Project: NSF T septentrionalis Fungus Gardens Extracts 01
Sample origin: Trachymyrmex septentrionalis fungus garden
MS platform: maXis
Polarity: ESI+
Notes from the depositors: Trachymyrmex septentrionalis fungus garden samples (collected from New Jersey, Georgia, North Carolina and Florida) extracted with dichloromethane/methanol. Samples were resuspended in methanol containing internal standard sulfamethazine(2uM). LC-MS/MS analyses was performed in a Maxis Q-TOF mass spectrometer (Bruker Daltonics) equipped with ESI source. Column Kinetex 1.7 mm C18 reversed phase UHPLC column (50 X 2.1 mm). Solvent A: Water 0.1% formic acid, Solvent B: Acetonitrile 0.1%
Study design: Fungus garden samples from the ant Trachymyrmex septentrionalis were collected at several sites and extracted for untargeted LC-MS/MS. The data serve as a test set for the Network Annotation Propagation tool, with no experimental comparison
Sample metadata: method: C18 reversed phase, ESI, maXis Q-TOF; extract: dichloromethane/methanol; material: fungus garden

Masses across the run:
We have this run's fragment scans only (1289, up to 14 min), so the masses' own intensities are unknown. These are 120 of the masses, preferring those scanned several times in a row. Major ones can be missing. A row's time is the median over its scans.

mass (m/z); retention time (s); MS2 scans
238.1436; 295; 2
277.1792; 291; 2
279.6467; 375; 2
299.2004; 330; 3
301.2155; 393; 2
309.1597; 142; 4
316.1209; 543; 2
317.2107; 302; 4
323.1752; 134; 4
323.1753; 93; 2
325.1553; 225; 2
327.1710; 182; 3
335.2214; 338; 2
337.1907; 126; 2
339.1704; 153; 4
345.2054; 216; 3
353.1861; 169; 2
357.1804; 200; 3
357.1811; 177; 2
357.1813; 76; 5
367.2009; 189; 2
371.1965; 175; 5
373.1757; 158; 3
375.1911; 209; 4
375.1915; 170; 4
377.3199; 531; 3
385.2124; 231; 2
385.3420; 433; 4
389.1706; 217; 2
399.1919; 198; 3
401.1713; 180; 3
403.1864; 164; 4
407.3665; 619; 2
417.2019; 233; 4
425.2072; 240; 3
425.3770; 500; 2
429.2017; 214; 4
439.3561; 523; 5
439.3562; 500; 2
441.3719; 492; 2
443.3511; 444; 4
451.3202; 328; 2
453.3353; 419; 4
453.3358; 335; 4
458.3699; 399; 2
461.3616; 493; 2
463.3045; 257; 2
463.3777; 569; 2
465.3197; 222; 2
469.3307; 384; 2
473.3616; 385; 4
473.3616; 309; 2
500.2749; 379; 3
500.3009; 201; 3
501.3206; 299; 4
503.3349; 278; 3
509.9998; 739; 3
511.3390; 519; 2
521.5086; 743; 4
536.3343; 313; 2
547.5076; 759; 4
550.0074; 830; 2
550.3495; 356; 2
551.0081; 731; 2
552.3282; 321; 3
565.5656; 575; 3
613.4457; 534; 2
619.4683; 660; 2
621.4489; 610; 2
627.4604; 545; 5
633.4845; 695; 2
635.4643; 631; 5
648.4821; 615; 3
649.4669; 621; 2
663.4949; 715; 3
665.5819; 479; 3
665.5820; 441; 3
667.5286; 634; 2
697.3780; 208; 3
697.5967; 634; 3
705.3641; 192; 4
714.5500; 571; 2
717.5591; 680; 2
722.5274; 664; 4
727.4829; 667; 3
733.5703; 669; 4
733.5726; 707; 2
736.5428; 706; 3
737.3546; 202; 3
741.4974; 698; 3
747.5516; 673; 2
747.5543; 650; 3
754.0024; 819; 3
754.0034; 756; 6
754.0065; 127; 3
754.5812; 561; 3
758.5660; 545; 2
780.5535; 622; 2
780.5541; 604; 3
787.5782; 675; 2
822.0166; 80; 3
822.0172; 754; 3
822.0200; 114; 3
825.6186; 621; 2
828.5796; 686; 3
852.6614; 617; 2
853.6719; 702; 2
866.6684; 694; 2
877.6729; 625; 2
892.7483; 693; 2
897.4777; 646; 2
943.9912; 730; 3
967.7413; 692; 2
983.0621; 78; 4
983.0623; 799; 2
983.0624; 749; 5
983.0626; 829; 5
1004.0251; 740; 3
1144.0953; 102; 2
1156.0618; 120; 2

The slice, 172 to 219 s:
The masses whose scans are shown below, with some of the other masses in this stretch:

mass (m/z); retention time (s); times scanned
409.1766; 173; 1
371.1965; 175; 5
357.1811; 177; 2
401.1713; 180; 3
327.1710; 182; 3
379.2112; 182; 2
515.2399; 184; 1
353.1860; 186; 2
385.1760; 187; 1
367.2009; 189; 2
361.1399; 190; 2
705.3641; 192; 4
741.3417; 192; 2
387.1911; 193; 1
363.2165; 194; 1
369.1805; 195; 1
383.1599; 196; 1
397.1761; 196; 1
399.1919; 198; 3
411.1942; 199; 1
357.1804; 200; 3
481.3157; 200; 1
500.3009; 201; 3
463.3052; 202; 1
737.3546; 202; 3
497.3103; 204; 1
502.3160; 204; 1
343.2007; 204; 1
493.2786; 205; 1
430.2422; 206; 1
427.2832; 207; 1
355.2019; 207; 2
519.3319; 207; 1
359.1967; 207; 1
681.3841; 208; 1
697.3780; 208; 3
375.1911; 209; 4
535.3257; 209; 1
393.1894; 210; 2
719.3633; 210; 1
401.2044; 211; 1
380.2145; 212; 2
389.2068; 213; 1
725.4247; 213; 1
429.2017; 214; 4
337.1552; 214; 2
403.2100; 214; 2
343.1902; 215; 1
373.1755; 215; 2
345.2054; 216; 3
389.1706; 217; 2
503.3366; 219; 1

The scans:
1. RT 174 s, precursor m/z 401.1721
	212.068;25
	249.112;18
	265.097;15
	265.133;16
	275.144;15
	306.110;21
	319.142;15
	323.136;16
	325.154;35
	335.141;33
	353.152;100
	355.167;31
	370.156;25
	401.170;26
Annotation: Best ion formula, uncertain: C21H25N2O6+. A better scan would help confirm this.
Peak assignments:
- m/z 212.068 C10H12O5+•
- m/z 249.112 C14H17O4+ (C7H8N2O2 lost)
- m/z 265.097 C16H13N2O2+ (C5H12O4 lost)
- m/z 265.133 C17H17N2O+ (C4H8O5 lost)
- m/z 275.144 C20H19O+ (CH6N2O5 lost)
- m/z 306.110 C16H18O6+•
- m/z 319.142 C17H21NO5+•
- m/z 323.136 C16H21NO6+•
- m/z 325.154 C19H21N2O3+ (C2H4O3 lost)
- m/z 355.167 C20H23N2O4+ (CH2O2 lost)
- m/z 401.170 C21H25N2O6+ (precursor)

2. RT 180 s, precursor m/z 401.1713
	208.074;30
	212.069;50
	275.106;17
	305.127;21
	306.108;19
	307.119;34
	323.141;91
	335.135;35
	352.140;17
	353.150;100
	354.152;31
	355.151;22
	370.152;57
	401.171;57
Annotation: Best ion formula, uncertain: C21H25N2O6+. A better scan would help confirm this.

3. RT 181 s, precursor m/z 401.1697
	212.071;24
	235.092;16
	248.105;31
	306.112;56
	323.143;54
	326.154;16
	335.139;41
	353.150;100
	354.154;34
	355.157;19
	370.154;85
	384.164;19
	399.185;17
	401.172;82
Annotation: Best ion formula, uncertain: C21H25N2O6+.

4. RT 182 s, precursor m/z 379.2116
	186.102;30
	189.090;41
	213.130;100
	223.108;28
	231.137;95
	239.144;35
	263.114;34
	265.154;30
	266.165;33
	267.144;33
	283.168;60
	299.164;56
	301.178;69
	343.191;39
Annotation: Ion C21H31O6+, likely [M+H]+ of C21H30O6; structure open.

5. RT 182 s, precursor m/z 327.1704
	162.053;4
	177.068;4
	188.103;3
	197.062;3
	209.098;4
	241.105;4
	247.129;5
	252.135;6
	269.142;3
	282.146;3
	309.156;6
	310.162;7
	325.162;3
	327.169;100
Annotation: Best ion formula, uncertain: C19H23N2O3+.

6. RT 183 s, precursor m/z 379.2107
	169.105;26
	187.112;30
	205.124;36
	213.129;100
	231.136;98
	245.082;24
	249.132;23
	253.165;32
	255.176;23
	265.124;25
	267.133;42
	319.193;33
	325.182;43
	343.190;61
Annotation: Best ion formula, uncertain: C21H31O6+.

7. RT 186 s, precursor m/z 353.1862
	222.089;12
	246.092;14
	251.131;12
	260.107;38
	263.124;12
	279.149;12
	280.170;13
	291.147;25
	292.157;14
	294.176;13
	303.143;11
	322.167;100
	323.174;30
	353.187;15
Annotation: Tentatively Gelsevirine, C=CC12CN(C)C3C4COC(CC41)C1(C(=O)N(OC)c4ccccc41)C32 or a related isomer (C21H24N2O3, [M+H]+). Class: Gelsemium alkaloids.
Candidates for C21H24N2O3 [M+H]+, with the chance of each:
- Gelsevirine, C=CC12CN(C)C3C4COC(CC41)C1(C(=O)N(OC)c4ccccc41)C32 0.43
- something else 0.57
Peak assignments:
- m/z 251.131 C17H17NO+•
- m/z 260.107 C18H14NO+
- m/z 279.149 C18H19N2O+ (C3H6O2 lost)
- m/z 280.170 C19H22NO+ (C2H3NO2 lost)
- m/z 292.157 C19H20N2O+•
- m/z 322.167 C20H22N2O2+•
- m/z 323.174 C20H23N2O2+ (CH2O lost)
- m/z 353.187 C21H25N2O3+ (precursor)

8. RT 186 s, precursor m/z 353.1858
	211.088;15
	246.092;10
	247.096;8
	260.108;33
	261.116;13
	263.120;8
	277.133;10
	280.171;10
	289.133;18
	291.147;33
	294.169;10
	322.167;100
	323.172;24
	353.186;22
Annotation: Ion C21H25N2O3+, likely [M+H]+ of C21H24N2O3; structure open. Class: Gelsemium alkaloids.
Peak assignments:
- m/z 260.108 C18H14NO+
- m/z 261.116 C18H15NO+•
- m/z 277.133 C18H17N2O+ (C3H8O2 lost)
- m/z 289.133 C19H17N2O+
- m/z 322.167 C20H22N2O2+•
- m/z 353.186 C21H25N2O3+ (precursor)

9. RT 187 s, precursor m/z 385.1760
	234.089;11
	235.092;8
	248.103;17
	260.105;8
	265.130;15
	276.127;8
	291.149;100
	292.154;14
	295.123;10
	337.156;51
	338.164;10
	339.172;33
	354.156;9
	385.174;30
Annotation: Ion C21H25N2O5+, likely [M+H]+ of C21H24N2O5; structure open.
Peak assignments:
- m/z 234.089 C13H14O4+•
- m/z 248.103 C14H16O4+•
- m/z 265.130 C14H19NO4+•
- m/z 291.149 C19H19N2O+ (C2H6O4 lost)
- m/z 295.123 C21H15N2+
- m/z 338.164 C20H22N2O3+•
- m/z 339.172 C20H23N2O3+ (CH2O2 lost)
- m/z 385.174 C21H25N2O5+ (precursor)

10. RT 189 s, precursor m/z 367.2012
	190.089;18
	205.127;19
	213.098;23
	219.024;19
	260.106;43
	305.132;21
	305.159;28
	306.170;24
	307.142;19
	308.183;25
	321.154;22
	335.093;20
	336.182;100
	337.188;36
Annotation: Best ion formula, uncertain: C22H27N2O3+. Some main peaks are unassigned, so the spectrum may be mixed.

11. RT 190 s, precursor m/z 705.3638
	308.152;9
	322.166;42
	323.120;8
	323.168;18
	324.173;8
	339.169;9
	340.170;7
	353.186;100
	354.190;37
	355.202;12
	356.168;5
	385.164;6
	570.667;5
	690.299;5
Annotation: Best ion formula, uncertain: C42H49N4O6+.
Peak assignments:
- m/z 322.166 C17H24NO5+
- m/z 339.169 C20H23N2O3+
- m/z 340.170 C24H22NO+
- m/z 353.186 C21H25N2O3+
- m/z 355.202 C21H27N2O3+

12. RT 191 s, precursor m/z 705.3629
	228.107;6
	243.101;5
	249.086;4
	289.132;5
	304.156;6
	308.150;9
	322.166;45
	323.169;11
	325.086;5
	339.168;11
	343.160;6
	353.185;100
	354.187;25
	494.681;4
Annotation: Best ion formula, uncertain: C42H49N4O6+.
Peak assignments:
- m/z 243.101 C15H15O3+
- m/z 249.086 C12H13N2O4+
- m/z 308.150 C16H22NO5+
- m/z 322.166 C17H24NO5+
- m/z 325.086 C22H13O3+
- m/z 339.168 C17H25NO6+•
- m/z 343.160 C14H23N4O6+
- m/z 353.185 C21H25N2O3+

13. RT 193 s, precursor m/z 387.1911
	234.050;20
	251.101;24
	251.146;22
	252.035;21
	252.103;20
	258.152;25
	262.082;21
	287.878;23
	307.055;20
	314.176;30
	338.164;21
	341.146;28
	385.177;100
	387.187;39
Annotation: Best ion formula, uncertain: C21H27N2O5+.

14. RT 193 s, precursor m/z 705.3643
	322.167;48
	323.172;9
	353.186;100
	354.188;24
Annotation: The ion is C42H49N4O6+.
Peak assignments:
- m/z 322.167 C20H22N2O2+•
- m/z 353.186 C21H25N2O3+

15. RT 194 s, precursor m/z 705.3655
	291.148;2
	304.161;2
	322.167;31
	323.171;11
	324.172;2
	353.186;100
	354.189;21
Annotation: The ion is C42H49N4O6+.
Peak assignments:
- m/z 322.167 C20H22N2O2+•
- m/z 353.186 C21H25N2O3+

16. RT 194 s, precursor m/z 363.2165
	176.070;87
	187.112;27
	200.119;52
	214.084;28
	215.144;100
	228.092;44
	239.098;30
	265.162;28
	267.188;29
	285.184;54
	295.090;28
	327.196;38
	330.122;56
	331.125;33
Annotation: Best ion formula, uncertain: C21H31O5+. Some main peaks are unassigned, so the spectrum may be mixed.

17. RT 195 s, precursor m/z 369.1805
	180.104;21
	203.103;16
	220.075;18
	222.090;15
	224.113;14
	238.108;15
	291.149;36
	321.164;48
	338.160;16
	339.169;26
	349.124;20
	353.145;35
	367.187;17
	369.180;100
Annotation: Best ion formula, uncertain: C21H25N2O4+.

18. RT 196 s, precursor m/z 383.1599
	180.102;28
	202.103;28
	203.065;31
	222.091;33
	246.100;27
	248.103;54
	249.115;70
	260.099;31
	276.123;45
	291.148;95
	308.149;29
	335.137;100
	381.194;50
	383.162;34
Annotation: Best ion formula, uncertain: C21H23N2O5+. This ion alone may not settle the call.

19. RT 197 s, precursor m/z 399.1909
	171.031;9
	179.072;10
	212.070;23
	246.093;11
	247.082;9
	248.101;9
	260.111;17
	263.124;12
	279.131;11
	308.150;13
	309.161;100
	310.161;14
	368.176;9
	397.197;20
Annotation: Ion C22H27N2O5+, likely [M+H]+ of C22H26N2O5; structure open.
Peak assignments:
- m/z 179.072 C13H9N+•
- m/z 212.070 C13H10NO2+ (C9H17NO3 lost)
- m/z 308.150 C16H22NO5+ (C6H5N lost)
- m/z 309.161 C19H21N2O2+ (C3H6O3 lost)

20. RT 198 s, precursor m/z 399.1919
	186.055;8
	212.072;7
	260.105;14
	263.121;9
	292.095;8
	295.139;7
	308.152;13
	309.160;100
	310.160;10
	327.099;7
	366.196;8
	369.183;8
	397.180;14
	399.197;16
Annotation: Best ion formula, uncertain: C22H27N2O5+.
Peak assignments:
- m/z 186.055 C11H8NO2+
- m/z 308.152 C19H20N2O2+•
- m/z 309.160 C19H21N2O2+ (C3H6O3 lost)
- m/z 327.099 C17H15N2O5+ (C5H12 lost)

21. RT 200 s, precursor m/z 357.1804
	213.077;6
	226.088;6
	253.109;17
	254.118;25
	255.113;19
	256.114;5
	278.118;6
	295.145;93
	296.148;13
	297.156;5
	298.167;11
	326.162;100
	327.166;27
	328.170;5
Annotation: Ion C20H25N2O4+, likely [M+H]+ of C20H24N2O4; structure open.
Candidates for C20H24N2O4 [M+H]+, with the chance of each:
- CC=C1CNC2CC3(C(=O)N(OC)c4cc(O)ccc43)C3CC1C2CO3 0.08
- CCC1=NC2CC3(C(=O)N(OC)c4cc(OC)ccc43)C3CC1C2CO3 0.08
- something else 0.84
Peak assignments:
- m/z 253.109 C16H15NO2+•
- m/z 254.118 C16H16NO2+ (C4H9NO2 lost)
- m/z 255.113 C15H15N2O2+ (C5H10O2 lost)
- m/z 278.118 C18H16NO2+
- m/z 295.145 C18H19N2O2+ (C2H6O2 lost)
- m/z 298.167 C18H22N2O2+•
- m/z 326.162 C19H22N2O3+•

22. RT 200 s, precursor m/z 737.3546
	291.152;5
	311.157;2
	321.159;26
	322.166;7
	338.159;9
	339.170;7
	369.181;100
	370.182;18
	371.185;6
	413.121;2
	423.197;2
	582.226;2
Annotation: Best ion formula, uncertain: C42H49N4O8+.
Peak assignments:
- m/z 321.159 C20H21N2O2+
- m/z 338.159 C17H24NO6+
- m/z 339.170 C20H23N2O3+
- m/z 369.181 C21H25N2O4+

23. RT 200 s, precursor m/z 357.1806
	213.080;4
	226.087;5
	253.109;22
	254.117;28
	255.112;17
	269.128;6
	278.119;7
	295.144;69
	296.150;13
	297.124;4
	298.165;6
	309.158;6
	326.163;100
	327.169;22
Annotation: Ion C20H25N2O4+, likely [M+H]+ of C20H24N2O4; structure open.
Candidates for C20H24N2O4 [M+H]+, with the chance of each:
- CC=C1CNC2CC3(C(=O)N(OC)c4cc(O)ccc43)C3CC1C2CO3 0.08
- CCC1=NC2CC3(C(=O)N(OC)c4cc(OC)ccc43)C3CC1C2CO3 0.08
- something else 0.84
Peak assignments:
- m/z 226.087 C14H12NO2+ (C6H13NO2 lost)
- m/z 253.109 C16H15NO2+•
- m/z 254.117 C16H16NO2+ (C4H9NO2 lost)
- m/z 255.112 C15H15N2O2+ (C5H10O2 lost)
- m/z 269.128 C16H17N2O2+ (C4H8O2 lost)
- m/z 295.144 C18H19N2O2+ (C2H6O2 lost)
- m/z 297.124 C17H17N2O3+ (C3H8O lost)
- m/z 309.158 C19H21N2O2+ (CH4O2 lost)
- m/z 326.163 C19H22N2O3+•

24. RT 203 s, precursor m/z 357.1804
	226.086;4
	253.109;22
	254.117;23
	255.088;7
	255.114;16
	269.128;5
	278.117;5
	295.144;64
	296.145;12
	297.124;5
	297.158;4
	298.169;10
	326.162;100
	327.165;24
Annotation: Ion C20H25N2O4+, likely [M+H]+ of C20H24N2O4; structure open.
Candidates for C20H24N2O4 [M+H]+, with the chance of each:
- CC=C1CNC2CC3(C(=O)N(OC)c4cc(O)ccc43)C3CC1C2CO3 0.08
- CCC1=NC2CC3(C(=O)N(OC)c4cc(OC)ccc43)C3CC1C2CO3 0.08
- something else 0.84
Peak assignments:
- m/z 253.109 C16H15NO2+•
- m/z 254.117 C16H16NO2+ (C4H9NO2 lost)
- m/z 255.114 C15H15N2O2+ (C5H10O2 lost)
- m/z 269.128 C16H17N2O2+ (C4H8O2 lost)
- m/z 278.117 C18H16NO2+
- m/z 295.144 C18H19N2O2+ (C2H6O2 lost)
- m/z 297.124 C17H17N2O3+ (C3H8O lost)
- m/z 298.169 C18H22N2O2+•
- m/z 326.162 C19H22N2O3+•

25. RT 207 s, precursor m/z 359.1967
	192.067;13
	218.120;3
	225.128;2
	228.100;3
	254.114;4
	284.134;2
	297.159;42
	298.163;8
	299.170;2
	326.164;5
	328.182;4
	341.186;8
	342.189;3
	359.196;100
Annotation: Best ion formula, uncertain: C20H27N2O4+.
Peak assignments:
- m/z 297.159 C18H21N2O2+ (C2H6O2 lost)
- m/z 341.186 C20H25N2O3+ (H2O lost)
- m/z 359.196 C20H27N2O4+ (precursor)

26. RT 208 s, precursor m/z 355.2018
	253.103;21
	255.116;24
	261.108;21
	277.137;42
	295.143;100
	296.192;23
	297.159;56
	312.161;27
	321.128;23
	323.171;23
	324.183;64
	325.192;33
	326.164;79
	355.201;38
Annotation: Best ion formula, uncertain: C21H27N2O3+.
Peak assignments:
- m/z 255.116 C20H15+
- m/z 295.143 C18H19N2O2+ (C3H8O lost)
- m/z 297.159 C18H21N2O2+ (C3H6O lost)
- m/z 324.183 C20H24N2O2+•
- m/z 325.192 C20H25N2O2+ (CH2O lost)
- m/z 326.164 C19H22N2O3+•
- m/z 355.201 C21H27N2O3+ (precursor)

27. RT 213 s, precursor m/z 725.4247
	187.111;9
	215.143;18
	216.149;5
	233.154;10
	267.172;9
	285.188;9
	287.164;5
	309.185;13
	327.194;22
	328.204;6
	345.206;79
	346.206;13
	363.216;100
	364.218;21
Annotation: The ion is C42H61O10+. A better scan would help confirm this.
Peak assignments:
- m/z 187.111 C13H15O+
- m/z 215.143 C15H19O+
- m/z 233.154 C15H21O2+
- m/z 287.164 C18H23O3+
- m/z 309.185 C21H25O2+
- m/z 327.194 C21H27O3+
- m/z 345.206 C21H29O4+
- m/z 363.216 C21H31O5+

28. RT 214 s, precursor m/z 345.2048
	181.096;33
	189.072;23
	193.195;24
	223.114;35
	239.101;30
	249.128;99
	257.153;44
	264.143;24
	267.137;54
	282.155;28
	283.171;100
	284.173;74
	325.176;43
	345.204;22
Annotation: The ion is C21H29O4+. A better scan would help confirm this. Some main peaks are unassigned, so the spectrum may be mixed.

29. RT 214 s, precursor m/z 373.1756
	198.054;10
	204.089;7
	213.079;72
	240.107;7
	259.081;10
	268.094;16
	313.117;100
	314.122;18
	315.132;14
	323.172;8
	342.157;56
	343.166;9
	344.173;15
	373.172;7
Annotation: Ion C20H25N2O5+, likely [M+H]+ of C20H24N2O5; structure open.
Peak assignments:
- m/z 198.054 C12H8NO2+ (C8H17NO3 lost)
- m/z 213.079 C13H11NO2+•
- m/z 313.117 C17H17N2O4+ (C3H8O lost)
- m/z 315.132 C17H19N2O4+ (C3H6O lost)
- m/z 342.157 C19H22N2O4+•
- m/z 343.166 C19H23N2O4+ (CH2O lost)
- m/z 344.173 C19H24N2O4+•
- m/z 373.172 C20H25N2O5+ (precursor)

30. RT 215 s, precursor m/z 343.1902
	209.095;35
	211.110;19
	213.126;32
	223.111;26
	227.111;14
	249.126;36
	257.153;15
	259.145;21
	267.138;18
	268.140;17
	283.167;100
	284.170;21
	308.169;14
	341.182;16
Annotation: The ion is C21H27O4+.

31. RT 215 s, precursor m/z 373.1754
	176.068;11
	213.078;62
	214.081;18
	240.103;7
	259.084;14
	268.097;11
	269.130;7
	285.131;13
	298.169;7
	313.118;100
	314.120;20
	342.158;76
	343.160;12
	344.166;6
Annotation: Ion C20H25N2O5+, likely [M+H]+ of C20H24N2O5; structure open.
Peak assignments:
- m/z 213.078 C13H11NO2+•
- m/z 259.084 C14H13NO4+•
- m/z 268.097 C16H14NO3+ (C4H11NO2 lost)
- m/z 313.118 C17H17N2O4+ (C3H8O lost)
- m/z 342.158 C19H22N2O4+•

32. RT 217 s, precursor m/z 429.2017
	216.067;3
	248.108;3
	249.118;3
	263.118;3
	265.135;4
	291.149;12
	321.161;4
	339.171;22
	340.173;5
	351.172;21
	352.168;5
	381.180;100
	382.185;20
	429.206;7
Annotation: The ion is C23H29N2O6+.
Peak assignments:
- m/z 291.149 C19H19N2O+ (C4H10O5 lost)
- m/z 339.171 C20H23N2O3+ (C3H6O3 lost)
- m/z 351.172 C21H23N2O3+ (C2H6O3 lost)
- m/z 381.180 C22H25N2O4+ (CH4O2 lost)
- m/z 429.206 C23H29N2O6+ (precursor)

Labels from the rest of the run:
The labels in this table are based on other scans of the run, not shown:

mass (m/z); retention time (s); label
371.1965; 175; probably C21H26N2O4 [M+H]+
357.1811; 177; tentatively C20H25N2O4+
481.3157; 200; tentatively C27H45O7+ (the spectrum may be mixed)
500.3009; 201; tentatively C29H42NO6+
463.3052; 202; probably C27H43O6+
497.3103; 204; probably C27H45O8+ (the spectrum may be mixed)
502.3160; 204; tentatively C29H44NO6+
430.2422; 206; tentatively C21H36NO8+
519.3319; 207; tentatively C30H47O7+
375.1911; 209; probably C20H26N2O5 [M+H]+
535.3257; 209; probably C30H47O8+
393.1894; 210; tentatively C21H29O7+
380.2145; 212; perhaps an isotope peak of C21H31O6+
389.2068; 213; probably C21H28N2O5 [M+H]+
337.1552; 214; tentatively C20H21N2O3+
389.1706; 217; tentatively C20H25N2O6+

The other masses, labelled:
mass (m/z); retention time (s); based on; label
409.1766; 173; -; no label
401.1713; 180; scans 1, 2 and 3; tentatively C21H25N2O6+
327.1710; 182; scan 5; tentatively C19H23N2O3+
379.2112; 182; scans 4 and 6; probably C21H30O6 [M+H]+
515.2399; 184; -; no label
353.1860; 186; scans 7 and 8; tentatively Gelsevirine or an isomer, C21H24N2O3 [M+H]+
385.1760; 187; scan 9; probably C21H24N2O5 [M+H]+
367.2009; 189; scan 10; tentatively C22H27N2O3+ (the spectrum may be mixed)
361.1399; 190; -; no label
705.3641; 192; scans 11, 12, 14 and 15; tentatively C42H49N4O6+
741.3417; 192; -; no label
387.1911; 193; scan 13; tentatively C21H27N2O5+
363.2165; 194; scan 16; tentatively C21H31O5+ (the spectrum may be mixed)
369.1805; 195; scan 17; tentatively C21H25N2O4+
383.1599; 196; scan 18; tentatively C21H23N2O5+
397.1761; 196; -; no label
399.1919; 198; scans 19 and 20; probably C22H26N2O5 [M+H]+
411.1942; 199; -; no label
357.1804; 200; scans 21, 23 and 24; probably C20H24N2O4 [M+H]+
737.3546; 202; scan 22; tentatively C42H49N4O8+
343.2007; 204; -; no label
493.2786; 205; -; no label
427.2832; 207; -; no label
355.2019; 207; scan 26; tentatively C21H27N2O3+
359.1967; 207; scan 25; tentatively C20H27N2O4+
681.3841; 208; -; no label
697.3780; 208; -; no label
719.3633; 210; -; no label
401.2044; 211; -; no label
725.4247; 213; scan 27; probably C42H61O10+
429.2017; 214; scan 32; C23H29N2O6+
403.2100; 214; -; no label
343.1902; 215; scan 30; probably C21H27O4+
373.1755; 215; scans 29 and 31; probably C20H24N2O5 [M+H]+
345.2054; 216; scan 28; probably C21H29O4+ (the spectrum may be mixed)
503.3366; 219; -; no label